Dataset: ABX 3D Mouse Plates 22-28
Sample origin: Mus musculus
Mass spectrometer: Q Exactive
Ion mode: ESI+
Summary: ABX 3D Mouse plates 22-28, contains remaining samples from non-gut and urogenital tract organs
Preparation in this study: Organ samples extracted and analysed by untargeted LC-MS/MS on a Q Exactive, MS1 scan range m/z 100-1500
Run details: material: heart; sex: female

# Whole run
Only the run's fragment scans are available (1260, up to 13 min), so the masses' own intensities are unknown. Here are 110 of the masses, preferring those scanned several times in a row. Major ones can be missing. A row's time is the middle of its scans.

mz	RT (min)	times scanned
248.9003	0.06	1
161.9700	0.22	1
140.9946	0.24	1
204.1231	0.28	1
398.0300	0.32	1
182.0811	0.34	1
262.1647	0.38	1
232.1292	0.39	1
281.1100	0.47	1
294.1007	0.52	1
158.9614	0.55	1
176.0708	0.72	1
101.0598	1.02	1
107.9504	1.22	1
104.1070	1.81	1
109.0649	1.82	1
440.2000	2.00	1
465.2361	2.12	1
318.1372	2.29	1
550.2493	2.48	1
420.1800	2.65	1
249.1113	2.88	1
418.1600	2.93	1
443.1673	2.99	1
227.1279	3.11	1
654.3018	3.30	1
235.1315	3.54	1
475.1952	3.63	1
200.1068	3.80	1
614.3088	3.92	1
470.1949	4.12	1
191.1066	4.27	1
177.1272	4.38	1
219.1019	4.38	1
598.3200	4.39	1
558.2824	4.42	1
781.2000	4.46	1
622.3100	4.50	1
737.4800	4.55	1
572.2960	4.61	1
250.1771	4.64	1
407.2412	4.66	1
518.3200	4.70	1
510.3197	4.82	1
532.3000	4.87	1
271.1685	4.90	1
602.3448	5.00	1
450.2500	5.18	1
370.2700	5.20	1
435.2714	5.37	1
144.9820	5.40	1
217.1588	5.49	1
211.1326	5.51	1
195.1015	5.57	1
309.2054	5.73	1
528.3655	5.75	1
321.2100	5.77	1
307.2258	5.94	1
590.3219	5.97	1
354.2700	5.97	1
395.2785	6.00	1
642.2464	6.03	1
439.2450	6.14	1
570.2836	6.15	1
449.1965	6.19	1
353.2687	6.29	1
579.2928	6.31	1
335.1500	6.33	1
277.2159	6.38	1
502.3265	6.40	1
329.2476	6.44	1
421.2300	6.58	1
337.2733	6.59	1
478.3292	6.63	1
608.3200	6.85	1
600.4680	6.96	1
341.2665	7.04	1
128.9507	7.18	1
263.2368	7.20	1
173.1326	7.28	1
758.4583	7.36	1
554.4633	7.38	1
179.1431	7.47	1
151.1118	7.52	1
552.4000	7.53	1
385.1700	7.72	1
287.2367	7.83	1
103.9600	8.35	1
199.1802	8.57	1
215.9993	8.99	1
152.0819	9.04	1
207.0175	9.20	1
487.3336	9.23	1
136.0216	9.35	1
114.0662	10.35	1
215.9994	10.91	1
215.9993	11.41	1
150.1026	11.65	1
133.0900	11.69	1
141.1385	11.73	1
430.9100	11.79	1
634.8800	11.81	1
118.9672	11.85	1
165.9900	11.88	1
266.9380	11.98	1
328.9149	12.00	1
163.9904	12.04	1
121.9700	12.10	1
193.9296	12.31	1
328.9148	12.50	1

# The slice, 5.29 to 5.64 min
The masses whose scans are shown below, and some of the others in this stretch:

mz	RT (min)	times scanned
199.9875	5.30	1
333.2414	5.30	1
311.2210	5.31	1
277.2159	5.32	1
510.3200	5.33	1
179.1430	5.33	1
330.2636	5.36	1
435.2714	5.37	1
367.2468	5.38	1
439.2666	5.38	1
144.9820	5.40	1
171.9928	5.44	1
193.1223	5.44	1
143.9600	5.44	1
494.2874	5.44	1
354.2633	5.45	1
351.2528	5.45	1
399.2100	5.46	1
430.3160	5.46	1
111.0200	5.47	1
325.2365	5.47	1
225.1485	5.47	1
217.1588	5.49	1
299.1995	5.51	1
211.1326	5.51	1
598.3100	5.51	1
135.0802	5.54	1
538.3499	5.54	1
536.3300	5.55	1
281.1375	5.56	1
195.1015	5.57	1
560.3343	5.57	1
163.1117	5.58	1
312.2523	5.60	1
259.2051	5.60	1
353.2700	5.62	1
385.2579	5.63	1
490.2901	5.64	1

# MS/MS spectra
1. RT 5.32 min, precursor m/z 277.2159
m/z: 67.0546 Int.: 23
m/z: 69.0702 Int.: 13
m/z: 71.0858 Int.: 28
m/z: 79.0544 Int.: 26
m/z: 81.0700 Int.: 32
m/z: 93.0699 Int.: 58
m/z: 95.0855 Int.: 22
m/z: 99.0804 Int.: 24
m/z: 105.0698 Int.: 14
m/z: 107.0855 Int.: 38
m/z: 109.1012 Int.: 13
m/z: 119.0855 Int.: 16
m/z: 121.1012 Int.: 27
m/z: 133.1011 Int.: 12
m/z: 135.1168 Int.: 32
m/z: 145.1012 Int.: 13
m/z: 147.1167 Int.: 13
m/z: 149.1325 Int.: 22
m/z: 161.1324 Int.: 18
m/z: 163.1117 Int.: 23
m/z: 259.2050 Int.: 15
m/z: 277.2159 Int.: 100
The ion is C18H29O2+. Estimated probability 1.00.
Fragment ions: 67.0546 C5H7+; 69.0702 C5H9+; 71.0858 C5H11+; 79.0544 C6H7+ (loss of C12H22O2); 81.0700 C6H9+ (loss of C12H20O2); 93.0699 C7H9+ (loss of C11H20O2); 95.0855 C7H11+ (loss of C11H18O2); 99.0804 C6H11O+ (loss of C12H18O); 105.0698 C8H9+ (loss of C10H20O2); 107.0855 C8H11+ (loss of C10H18O2); 109.1012 C8H13+ (loss of C10H16O2); 119.0855 C9H11+ (loss of C9H18O2); 121.1012 C9H13+ (loss of C9H16O2); 133.1011 C10H13+ (loss of C8H16O2); 135.1168 C10H15+ (loss of C8H14O2); 145.1012 C11H13+ (loss of C7H16O2); 147.1167 C11H15+ (loss of C7H14O2); 149.1325 C11H17+ (loss of C7H12O2); 161.1324 C12H17+ (loss of C6H12O2); 163.1117 C11H15O+ (loss of C7H14O); 259.2050 C18H27O+ (loss of H2O); 277.2159 C18H29O2+ (precursor)

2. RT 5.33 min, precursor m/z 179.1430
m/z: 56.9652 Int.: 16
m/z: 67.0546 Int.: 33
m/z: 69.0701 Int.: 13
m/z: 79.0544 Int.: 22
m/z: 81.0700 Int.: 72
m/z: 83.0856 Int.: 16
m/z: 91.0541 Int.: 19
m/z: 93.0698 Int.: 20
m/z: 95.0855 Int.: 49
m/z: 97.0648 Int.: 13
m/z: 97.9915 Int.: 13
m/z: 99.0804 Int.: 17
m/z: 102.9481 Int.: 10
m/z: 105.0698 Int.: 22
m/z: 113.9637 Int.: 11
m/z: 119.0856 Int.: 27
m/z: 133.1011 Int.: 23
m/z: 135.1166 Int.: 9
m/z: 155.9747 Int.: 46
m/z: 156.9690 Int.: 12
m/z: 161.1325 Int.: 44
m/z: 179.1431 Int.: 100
The ion is C12H19O+. Estimated probability 1.00.
Fragment ions: 67.0546 C5H7+ (loss of C7H12O); 69.0701 C5H9+ (loss of C7H10O); 79.0544 C6H7+ (loss of C6H12O); 81.0700 C6H9+ (loss of C6H10O); 83.0856 C6H11+ (loss of C6H8O); 91.0541 C7H7+ (loss of C5H12O); 93.0698 C7H9+ (loss of C5H10O); 95.0855 C7H11+ (loss of C5H8O); 97.0648 C6H9O+ (loss of C6H10); 99.0804 C6H11O+ (loss of C6H8); 105.0698 C8H9+ (loss of C4H10O); 119.0856 C9H11+ (loss of C3H8O); 133.1011 C10H13+ (loss of C2H6O); 135.1166 C10H15+ (loss of C2H4O); 161.1325 C12H17+ (loss of H2O); 179.1431 C12H19O+ (precursor)

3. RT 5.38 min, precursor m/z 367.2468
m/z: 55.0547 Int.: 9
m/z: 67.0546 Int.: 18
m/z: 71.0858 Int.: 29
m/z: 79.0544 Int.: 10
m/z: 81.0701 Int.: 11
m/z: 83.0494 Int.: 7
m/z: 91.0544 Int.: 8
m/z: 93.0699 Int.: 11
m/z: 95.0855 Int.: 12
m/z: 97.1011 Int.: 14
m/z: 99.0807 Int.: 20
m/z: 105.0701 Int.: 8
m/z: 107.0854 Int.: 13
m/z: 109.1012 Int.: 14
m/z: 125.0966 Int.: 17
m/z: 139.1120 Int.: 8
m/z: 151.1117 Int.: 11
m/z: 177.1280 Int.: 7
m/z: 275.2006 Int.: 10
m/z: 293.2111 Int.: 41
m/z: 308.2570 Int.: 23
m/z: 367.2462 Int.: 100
The ion is C21H35O5+. Estimated probability 0.96.
Fragment ions: 55.0547 C4H7+; 67.0546 C5H7+; 71.0858 C5H11+; 79.0544 C6H7+; 81.0701 C6H9+; 83.0494 C5H7O+; 91.0544 C7H7+; 93.0699 C7H9+; 95.0855 C7H11+; 97.1011 C7H13+; 99.0807 C6H11O+; 105.0701 C8H9+; 107.0854 C8H11+; 109.1012 C8H13+; 125.0966 C8H13O+; 139.1120 C9H15O+; 151.1117 C10H15O+; 177.1280 C12H17O+ (loss of C9H18O4); 275.2006 C18H27O2+ (loss of C3H8O3); 293.2111 C18H29O3+ (loss of C3H6O2); 367.2462 C21H35O5+ (precursor)

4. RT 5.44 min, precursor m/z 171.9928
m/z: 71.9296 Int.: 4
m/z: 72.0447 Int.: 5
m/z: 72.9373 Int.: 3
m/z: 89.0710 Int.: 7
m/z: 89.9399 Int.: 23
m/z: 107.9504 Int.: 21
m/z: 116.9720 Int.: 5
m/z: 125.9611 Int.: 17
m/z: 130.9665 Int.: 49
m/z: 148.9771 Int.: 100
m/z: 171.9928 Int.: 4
Likely inorganic or metal-containing ion. Estimated probability 0.80.

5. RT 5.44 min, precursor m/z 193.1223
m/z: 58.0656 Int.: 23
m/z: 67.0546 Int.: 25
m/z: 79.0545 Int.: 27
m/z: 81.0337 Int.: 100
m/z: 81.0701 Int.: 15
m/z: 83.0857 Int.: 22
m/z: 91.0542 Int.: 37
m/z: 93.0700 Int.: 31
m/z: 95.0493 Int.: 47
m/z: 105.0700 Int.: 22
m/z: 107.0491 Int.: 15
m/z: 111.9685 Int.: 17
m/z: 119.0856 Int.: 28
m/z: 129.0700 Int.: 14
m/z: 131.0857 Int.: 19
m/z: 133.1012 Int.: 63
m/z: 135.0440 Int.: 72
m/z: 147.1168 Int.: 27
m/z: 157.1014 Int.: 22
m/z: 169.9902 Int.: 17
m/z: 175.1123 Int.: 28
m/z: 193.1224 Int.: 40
The ion is C12H17O2+. Estimated probability 0.98.
Fragment ions: 67.0546 C5H7+ (loss of C7H10O2); 79.0545 C6H7+ (loss of C6H10O2); 81.0337 C5H5O+ (loss of C7H12O); 81.0701 C6H9+ (loss of C6H8O2); 83.0857 C6H11+ (loss of C6H6O2); 91.0542 C7H7+ (loss of C5H10O2); 93.0700 C7H9+ (loss of C5H8O2); 95.0493 C6H7O+ (loss of C6H10O); 105.0700 C8H9+ (loss of C4H8O2); 107.0491 C7H7O+ (loss of C5H10O); 119.0856 C9H11+ (loss of C3H6O2); 129.0700 C10H9+; 131.0857 C10H11+ (loss of C2H6O2); 133.1012 C10H13+ (loss of C2H4O2); 135.0440 C8H7O2+ (loss of C4H10); 147.1168 C11H15+ (loss of CH2O2); 157.1014 C12H13+ (loss of 2 H2O); 175.1123 C12H15O+ (loss of H2O); 193.1224 C12H17O2+ (precursor)
Ranked candidates for C12H18O3 [M+H-H2O]+: 2-furan-octanoic acid, O=C(O)CCCCCCCc1ccco1, p=36%; Jasmonic acid, CCC=CCC1C(=O)CCC1CC(=O)O, p=5%; other, p=59%

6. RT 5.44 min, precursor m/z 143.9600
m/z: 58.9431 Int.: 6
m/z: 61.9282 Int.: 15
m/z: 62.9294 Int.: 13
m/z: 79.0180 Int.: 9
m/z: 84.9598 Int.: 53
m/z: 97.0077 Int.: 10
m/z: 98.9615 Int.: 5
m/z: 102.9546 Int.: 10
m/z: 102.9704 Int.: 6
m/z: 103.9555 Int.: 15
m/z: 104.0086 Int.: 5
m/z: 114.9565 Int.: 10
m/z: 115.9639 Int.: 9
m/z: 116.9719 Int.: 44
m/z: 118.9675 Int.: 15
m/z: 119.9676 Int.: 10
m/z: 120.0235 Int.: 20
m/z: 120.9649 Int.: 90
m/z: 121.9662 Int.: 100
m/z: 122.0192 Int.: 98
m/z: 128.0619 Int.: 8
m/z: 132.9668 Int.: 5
Likely inorganic or metal-containing ion. Estimated probability 0.80.

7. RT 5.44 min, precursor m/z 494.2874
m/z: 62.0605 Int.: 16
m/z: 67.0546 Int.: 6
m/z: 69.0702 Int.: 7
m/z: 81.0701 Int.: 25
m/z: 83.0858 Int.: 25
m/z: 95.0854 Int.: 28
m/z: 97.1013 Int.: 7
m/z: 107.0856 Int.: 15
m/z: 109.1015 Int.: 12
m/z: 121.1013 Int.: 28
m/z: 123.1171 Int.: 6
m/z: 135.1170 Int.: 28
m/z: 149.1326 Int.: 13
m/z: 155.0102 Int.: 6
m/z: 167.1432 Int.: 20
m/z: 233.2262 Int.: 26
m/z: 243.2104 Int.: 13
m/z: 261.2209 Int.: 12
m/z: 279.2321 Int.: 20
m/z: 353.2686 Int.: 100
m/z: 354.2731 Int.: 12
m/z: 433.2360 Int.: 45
Likely the lipid PE 18:1 (C23H44NO8P, [M+H]+). Estimated probability 0.87.
Fragment ions: 62.0605 C2H8NO+; 67.0546 C5H7+; 69.0702 C5H9+; 81.0701 C6H9+; 83.0858 C6H11+; 95.0854 C7H11+; 97.1013 C7H13+; 107.0856 C8H11+; 109.1015 C8H13+; 121.1013 C9H13+; 123.1171 C9H15+; 135.1170 C10H15+; 149.1326 C11H17+; 155.0102 C3H8O5P+; 167.1432 C11H19O+; 233.2262 C17H29+; 243.2104 C18H27+; 261.2209 C18H29O+; 279.2321 C18H31O2+; 353.2686 C21H37O4+ (loss of C2H8NO4P); 433.2360 C21H38O7P+ (loss of C2H7NO)

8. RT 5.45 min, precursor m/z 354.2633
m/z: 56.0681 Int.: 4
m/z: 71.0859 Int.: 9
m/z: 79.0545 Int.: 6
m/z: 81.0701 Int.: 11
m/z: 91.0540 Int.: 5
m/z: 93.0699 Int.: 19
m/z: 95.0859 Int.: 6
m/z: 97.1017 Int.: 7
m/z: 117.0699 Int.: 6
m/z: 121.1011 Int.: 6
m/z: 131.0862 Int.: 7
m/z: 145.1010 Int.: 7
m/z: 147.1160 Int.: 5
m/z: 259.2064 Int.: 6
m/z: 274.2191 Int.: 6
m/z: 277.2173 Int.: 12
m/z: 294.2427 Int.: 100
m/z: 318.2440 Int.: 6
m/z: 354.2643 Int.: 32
The ion is C20H36NO4+. Estimated probability 0.99.
Fragment ions: 71.0859 C5H11+; 79.0545 C6H7+; 81.0701 C6H9+; 91.0540 C7H7+; 93.0699 C7H9+; 95.0859 C7H11+; 97.1017 C7H13+; 117.0699 C9H9+; 121.1011 C9H13+; 131.0862 C10H11+; 145.1010 C11H13+; 147.1160 C11H15+; 259.2064 C18H27O+; 277.2173 C18H29O2+ (loss of C2H7NO2); 294.2427 C18H32NO2+ (loss of C2H4O2); 318.2440 C20H32NO2+ (loss of 2 H2O); 354.2643 C20H36NO4+ (precursor)

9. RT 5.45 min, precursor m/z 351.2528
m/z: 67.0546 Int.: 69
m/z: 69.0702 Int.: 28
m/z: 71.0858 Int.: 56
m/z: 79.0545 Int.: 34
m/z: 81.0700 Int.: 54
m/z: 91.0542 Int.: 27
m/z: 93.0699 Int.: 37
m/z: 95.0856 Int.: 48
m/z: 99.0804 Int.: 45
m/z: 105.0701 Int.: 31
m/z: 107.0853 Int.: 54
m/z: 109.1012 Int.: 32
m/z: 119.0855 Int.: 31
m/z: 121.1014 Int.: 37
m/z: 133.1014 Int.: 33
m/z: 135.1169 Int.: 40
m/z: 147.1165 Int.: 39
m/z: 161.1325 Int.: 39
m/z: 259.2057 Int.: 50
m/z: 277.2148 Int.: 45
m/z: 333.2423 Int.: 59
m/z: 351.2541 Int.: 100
The ion is C21H35O4+. Estimated probability 1.00.
Fragment ions: 67.0546 C5H7+; 69.0702 C5H9+; 71.0858 C5H11+; 79.0545 C6H7+; 81.0700 C6H9+; 91.0542 C7H7+; 93.0699 C7H9+; 95.0856 C7H11+; 99.0804 C6H11O+; 105.0701 C8H9+; 107.0853 C8H11+; 109.1012 C8H13+; 119.0855 C9H11+; 121.1014 C9H13+; 133.1014 C10H13+; 135.1169 C10H15+; 147.1165 C11H15+; 161.1325 C12H17+ (loss of C9H18O4); 259.2057 C18H27O+ (loss of C3H8O3); 333.2423 C21H33O3+ (loss of H2O); 351.2541 C21H35O4+ (precursor)

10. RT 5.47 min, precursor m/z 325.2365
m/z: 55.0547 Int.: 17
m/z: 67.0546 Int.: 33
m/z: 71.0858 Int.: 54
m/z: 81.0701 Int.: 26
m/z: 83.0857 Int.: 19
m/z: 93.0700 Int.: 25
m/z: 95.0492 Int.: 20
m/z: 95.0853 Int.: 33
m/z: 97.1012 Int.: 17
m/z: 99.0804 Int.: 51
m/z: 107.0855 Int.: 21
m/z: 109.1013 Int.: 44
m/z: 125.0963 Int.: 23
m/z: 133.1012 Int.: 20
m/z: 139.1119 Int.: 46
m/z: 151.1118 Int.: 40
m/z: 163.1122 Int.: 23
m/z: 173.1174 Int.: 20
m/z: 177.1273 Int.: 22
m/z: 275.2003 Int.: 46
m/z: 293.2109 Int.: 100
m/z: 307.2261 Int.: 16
The ion is C19H33O4+. Estimated probability 0.99.
Fragment ions: 55.0547 C4H7+; 67.0546 C5H7+; 71.0858 C5H11+; 81.0701 C6H9+; 83.0857 C6H11+; 93.0700 C7H9+; 95.0492 C6H7O+; 95.0853 C7H11+; 97.1012 C7H13+; 99.0804 C6H11O+; 107.0855 C8H11+; 109.1013 C8H13+; 125.0963 C8H13O+; 133.1012 C10H13+ (loss of C9H20O4); 139.1119 C9H15O+ (loss of C10H18O3); 151.1118 C10H15O+ (loss of C9H18O3); 163.1122 C11H15O+ (loss of C8H18O3); 173.1174 C9H17O3+ (loss of C10H16O); 177.1273 C12H17O+ (loss of C7H16O3); 275.2003 C18H27O2+; 293.2109 C18H29O3+ (loss of CH4O); 307.2261 C19H31O3+ (loss of H2O)

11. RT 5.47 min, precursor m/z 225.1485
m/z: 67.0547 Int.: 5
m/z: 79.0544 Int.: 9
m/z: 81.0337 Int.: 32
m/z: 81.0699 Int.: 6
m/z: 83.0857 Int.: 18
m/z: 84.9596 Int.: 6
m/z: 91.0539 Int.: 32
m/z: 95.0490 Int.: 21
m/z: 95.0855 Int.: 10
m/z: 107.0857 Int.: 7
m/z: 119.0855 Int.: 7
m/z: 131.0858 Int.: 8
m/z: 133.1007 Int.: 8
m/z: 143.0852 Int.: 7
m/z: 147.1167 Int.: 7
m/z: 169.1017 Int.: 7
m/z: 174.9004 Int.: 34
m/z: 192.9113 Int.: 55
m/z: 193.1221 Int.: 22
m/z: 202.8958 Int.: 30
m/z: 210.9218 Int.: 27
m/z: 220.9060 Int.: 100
The ion is C13H21O3+. This scan alone may not settle the call. Some main peaks are unassigned, so the spectrum may be mixed.

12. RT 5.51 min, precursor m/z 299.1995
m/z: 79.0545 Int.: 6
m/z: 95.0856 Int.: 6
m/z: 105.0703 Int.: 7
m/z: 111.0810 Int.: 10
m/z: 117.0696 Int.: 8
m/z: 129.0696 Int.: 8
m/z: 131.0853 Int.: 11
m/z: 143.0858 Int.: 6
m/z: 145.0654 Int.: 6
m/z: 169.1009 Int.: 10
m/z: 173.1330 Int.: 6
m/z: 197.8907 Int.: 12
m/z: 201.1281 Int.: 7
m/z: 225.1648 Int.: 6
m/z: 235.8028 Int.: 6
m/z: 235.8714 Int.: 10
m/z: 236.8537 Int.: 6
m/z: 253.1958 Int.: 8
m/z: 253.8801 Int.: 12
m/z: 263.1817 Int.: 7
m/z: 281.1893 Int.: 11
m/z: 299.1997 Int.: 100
Ion formula probably C20H27O2+. Estimated probability 0.80.
Fragment ions: 79.0545 C6H7+; 95.0856 C7H11+; 105.0703 C8H9+ (loss of C12H18O2); 111.0810 C7H11O+ (loss of C13H16O); 117.0696 C9H9+ (loss of C11H18O2); 129.0696 C10H9+ (loss of C10H18O2); 131.0853 C10H11+ (loss of C10H16O2); 143.0858 C11H11+ (loss of C9H16O2); 145.0654 C10H9O+ (loss of C10H18O); 169.1009 C13H13+ (loss of C7H14O2); 173.1330 C13H17+ (loss of C7H10O2); 201.1281 C14H17O+ (loss of C6H10O); 225.1648 C17H21+ (loss of C3H6O2); 253.1958 C19H25+ (loss of CH2O2); 281.1893 C20H25O+ (loss of H2O); 299.1997 C20H27O2+ (precursor)
Ranked candidates for C20H28O3 [M+H-H2O]+: Phomactin B2, C=C1C2=CC(O)C(C)C1(C)CCC(C)=CCCC1(C)OC1C2=O, p=33%; other, p=67%

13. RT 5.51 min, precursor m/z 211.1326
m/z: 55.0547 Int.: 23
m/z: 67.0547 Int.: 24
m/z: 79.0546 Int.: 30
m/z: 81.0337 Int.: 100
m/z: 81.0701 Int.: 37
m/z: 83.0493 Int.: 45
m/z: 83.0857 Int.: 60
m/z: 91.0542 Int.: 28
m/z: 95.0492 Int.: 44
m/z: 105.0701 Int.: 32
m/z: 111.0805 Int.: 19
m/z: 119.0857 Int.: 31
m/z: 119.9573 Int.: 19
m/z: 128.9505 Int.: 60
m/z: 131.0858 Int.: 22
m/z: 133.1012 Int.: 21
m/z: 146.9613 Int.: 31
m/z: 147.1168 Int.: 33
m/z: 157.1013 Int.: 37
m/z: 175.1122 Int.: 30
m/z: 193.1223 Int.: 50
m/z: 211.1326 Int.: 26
Ion C12H19O3+, likely [M+H]+ of C12H18O3; structure open. Estimated probability 0.93.
Fragment ions: 55.0547 C4H7+ (loss of C8H12O3); 67.0547 C5H7+ (loss of C7H12O3); 79.0546 C6H7+ (loss of C6H12O3); 81.0337 C5H5O+ (loss of C7H14O2); 81.0701 C6H9+ (loss of C6H10O3); 83.0493 C5H7O+ (loss of C7H12O2); 83.0857 C6H11+ (loss of C6H8O3); 91.0542 C7H7+ (loss of C5H12O3); 95.0492 C6H7O+ (loss of C6H12O2); 105.0701 C8H9+ (loss of C4H10O3); 111.0805 C7H11O+ (loss of C5H8O2); 119.0857 C9H11+ (loss of C3H8O3); 131.0858 C10H11+; 133.1012 C10H13+ (loss of C2H6O3); 147.1168 C11H15+ (loss of CH2O2 + H2O); 157.1013 C12H13+ (loss of 3 H2O); 175.1122 C12H15O+ (loss of 2 H2O); 193.1223 C12H17O2+ (loss of H2O); 211.1326 C12H19O3+ (precursor)
Ranked candidates for C12H18O3 [M+H]+: 2-furan-octanoic acid, O=C(O)CCCCCCCc1ccco1, p=38%; other, p=62%

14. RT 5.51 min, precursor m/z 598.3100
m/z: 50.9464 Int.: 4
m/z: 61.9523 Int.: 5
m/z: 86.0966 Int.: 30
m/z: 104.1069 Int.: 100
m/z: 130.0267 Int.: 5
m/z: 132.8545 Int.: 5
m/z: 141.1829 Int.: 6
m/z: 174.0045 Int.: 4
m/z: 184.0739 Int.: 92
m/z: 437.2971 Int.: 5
By mass alone: 104.1069 C5H14NO+, 86.0966 C5H12N+. Commonly read as 104.1069 (choline), though other structures fit. Tentative formulas, best first: C30H45N3NaO8+ 0.22.

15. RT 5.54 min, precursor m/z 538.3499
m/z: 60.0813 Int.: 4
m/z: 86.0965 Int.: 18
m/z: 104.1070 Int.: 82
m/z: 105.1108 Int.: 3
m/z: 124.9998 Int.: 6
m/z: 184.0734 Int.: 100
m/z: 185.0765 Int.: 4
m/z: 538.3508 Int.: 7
Lipid LPC 18:1;O (C26H52NO8P, [M+H]+); chains and positions are not fixed. Estimated probability 0.91.
Fragment ions: 60.0813 C3H10N+; 86.0965 C5H12N+; 104.1070 C5H14NO+; 124.9998 C2H6O4P+; 184.0734 C5H15NO4P+; 538.3508 C26H53NO8P+ (precursor)

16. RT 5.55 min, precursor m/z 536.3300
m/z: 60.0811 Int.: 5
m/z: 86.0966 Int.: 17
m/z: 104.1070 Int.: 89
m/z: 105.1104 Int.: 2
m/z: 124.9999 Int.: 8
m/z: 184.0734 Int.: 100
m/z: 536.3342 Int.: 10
By mass alone: 104.1070 C5H14NO+, 86.0966 C5H12N+, 60.0811 C3H10N+. Commonly read as 104.1070 (choline), though other structures fit.

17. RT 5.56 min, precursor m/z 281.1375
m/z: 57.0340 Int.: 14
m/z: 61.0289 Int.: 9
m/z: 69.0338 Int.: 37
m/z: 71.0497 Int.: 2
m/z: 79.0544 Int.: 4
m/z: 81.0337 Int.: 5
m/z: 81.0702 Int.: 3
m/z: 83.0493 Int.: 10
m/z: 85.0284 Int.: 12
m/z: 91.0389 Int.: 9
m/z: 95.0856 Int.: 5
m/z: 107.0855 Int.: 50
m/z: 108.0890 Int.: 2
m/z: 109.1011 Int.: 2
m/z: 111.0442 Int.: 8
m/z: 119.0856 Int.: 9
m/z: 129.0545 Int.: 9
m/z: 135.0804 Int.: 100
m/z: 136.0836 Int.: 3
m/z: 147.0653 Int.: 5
The ion is C15H21O5+. Estimated probability 1.00.
Fragment ions: 57.0340 C3H5O+; 61.0289 C2H5O2+; 69.0338 C4H5O+; 79.0544 C6H7+; 81.0337 C5H5O+; 83.0493 C5H7O+ (loss of C10H14O4); 85.0284 C4H5O2+ (loss of C11H16O3); 91.0389 C3H7O3+ (loss of C12H14O2); 95.0856 C7H11+ (loss of C8H10O5); 107.0855 C8H11+ (loss of C7H10O5); 111.0442 C6H7O2+ (loss of C9H14O3); 119.0856 C9H11+ (loss of C6H10O5); 129.0545 C6H9O3+ (loss of C9H12O2); 135.0804 C9H11O+ (loss of C6H10O4); 147.0653 C6H11O4+ (loss of C9H10O)
Ranked candidates for C15H22O6 [M+H-H2O]+: Cc1ccc(C2OC(CO)C(O)C(C(O)CO)O2)cc1C, p=27%; Cc1ccc(C2OCC(O)C(C(O)C(O)CO)O2)cc1C, p=9%; Cc1ccc(C2OCC(O)C(C(O)C(O)CO)O2)c(C)c1, p=7%; other, p=57%

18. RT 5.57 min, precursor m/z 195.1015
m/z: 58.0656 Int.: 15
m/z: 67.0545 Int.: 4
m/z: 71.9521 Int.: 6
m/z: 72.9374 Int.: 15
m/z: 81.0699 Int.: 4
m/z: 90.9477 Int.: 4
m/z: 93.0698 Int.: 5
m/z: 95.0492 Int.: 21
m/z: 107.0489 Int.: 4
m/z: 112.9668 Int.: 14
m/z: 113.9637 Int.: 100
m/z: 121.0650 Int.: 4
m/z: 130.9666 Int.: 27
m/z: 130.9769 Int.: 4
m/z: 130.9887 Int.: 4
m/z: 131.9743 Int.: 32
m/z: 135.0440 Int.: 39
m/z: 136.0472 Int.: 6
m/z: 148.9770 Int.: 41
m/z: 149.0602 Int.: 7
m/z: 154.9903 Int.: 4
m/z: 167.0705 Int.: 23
Ion C11H15O3+, likely [M+H]+ of C11H14O3; structure open. Some main peaks are unassigned, so the spectrum may be mixed.

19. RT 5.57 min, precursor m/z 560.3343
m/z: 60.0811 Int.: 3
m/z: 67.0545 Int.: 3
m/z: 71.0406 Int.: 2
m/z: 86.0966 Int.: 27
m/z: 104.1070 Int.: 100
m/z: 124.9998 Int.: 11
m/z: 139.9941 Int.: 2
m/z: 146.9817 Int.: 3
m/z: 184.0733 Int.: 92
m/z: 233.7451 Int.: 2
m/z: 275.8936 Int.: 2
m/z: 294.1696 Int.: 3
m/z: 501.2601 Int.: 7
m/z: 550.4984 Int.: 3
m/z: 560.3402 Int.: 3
Ion formula probably C28H51NO8P+. This ion alone may not settle the call. Estimated probability 0.85.
Fragment ions: 86.0966 C5H12N+; 104.1070 C5H14NO+; 124.9998 C2H6O4P+; 184.0733 C5H15NO4P+; 501.2601 C25H42O8P+ (loss of C3H9N); 560.3402 C28H51NO8P+ (precursor)

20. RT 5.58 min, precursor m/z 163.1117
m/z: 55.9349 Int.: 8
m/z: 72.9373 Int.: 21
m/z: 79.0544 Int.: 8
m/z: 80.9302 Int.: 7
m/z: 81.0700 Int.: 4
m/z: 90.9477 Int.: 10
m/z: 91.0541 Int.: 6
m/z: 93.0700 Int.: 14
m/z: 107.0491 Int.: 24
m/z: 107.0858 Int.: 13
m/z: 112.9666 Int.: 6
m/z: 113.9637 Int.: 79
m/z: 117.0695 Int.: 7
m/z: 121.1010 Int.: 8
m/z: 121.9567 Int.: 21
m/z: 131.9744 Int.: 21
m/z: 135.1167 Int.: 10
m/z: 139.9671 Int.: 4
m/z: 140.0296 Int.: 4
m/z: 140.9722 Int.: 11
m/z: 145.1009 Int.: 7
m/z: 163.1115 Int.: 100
Ion formula probably C11H15O+.

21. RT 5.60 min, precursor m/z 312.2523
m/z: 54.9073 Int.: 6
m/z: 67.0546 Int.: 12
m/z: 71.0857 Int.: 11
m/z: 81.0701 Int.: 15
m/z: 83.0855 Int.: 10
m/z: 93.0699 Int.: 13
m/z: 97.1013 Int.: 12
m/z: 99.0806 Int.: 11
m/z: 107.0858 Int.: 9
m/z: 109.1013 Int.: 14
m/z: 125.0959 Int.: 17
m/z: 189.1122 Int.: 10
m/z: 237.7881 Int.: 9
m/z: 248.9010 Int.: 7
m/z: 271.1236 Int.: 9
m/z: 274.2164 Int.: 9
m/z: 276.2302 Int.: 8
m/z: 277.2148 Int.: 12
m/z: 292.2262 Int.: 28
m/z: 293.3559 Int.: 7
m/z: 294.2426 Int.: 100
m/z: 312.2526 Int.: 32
Level 4: C18H33NO3 | [M+H]+.
Fragment ions: 67.0546 C5H7+; 71.0857 C5H11+; 81.0701 C6H9+; 83.0855 C6H11+; 93.0699 C7H9+; 97.1013 C7H13+; 99.0806 C6H11O+; 107.0858 C8H11+; 109.1013 C8H13+; 125.0959 C8H13O+ (loss of C10H21NO2); 294.2426 C18H32NO2+ (loss of H2O); 312.2526 C18H34NO3+ (precursor)

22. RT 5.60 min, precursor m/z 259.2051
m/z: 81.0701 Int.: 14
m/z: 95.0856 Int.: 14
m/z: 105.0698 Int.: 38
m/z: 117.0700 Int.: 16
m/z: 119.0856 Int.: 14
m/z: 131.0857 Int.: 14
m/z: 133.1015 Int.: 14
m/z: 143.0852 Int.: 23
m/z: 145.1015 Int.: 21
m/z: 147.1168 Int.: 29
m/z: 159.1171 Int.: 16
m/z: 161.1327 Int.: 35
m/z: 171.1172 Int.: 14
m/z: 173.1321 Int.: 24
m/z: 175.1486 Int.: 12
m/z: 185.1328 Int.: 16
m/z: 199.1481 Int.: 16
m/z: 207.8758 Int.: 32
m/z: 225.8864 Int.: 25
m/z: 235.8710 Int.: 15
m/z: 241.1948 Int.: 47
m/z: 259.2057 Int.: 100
The ion is C18H27O+. Estimated probability 1.00.
Fragment ions: 81.0701 C6H9+ (loss of C12H18O); 95.0856 C7H11+ (loss of C11H16O); 105.0698 C8H9+ (loss of C10H18O); 117.0700 C9H9+ (loss of C9H18O); 119.0856 C9H11+ (loss of C9H16O); 131.0857 C10H11+ (loss of C8H16O); 133.1015 C10H13+ (loss of C8H14O); 143.0852 C11H11+ (loss of C7H16O); 145.1015 C11H13+ (loss of C7H14O); 147.1168 C11H15+ (loss of C7H12O); 159.1171 C12H15+ (loss of C6H12O); 161.1327 C12H17+ (loss of C6H10O); 171.1172 C13H15+ (loss of C5H12O); 173.1321 C13H17+ (loss of C5H10O); 175.1486 C13H19+ (loss of C5H8O); 185.1328 C14H17+ (loss of C4H10O); 199.1481 C15H19+ (loss of C3H8O); 241.1948 C18H25+ (loss of H2O); 259.2057 C18H27O+ (precursor)

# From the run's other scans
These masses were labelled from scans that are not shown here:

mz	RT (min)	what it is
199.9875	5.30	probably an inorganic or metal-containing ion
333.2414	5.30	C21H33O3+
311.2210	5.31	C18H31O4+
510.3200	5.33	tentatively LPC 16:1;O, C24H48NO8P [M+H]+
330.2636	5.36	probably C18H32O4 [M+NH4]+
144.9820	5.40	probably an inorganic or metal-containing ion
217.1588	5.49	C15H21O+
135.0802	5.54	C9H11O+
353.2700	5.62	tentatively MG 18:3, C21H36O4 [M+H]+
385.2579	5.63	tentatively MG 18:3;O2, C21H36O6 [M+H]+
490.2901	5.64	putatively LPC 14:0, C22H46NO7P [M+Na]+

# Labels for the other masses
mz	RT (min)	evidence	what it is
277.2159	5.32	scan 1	C18H29O2+
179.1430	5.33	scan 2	C12H19O+
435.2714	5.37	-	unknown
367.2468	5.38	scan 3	C21H35O5+
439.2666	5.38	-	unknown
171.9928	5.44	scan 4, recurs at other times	probably an inorganic or metal-containing ion (perhaps background, or a peak's tail)
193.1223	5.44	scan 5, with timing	probably [M+H-H2O]+ of the molecule that gives 211.1326 (C12H18O3)
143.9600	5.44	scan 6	probably an inorganic or metal-containing ion
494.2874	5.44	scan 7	likely PE 18:1, C23H44NO8P [M+H]+
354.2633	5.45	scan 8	C20H36NO4+
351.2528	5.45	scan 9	C21H35O4+
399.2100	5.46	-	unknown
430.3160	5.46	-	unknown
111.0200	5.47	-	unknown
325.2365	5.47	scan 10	C19H33O4+
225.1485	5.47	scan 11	probably C13H21O3+ (the spectrum may be mixed)
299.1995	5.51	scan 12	tentatively C20H27O2+
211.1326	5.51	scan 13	probably C12H18O3 [M+H]+
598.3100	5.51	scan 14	unknown
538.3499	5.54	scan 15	LPC 18:1;O, C26H52NO8P [M+H]+
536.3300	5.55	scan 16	unknown
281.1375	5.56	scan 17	C15H21O5+
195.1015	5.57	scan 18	probably C11H14O3 [M+H]+ (the spectrum may be mixed)
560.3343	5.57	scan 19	tentatively C28H51NO8P+
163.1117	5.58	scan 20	tentatively C11H15O+
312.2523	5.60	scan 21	probably C18H33NO3 [M+H]+
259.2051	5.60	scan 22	C18H27O+

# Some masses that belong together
- At 5.51 min, 2 masses probably come from one molecule, C12H18O3: 211.1326 [M+H]+ and 193.1223 [M+H-H2O]+.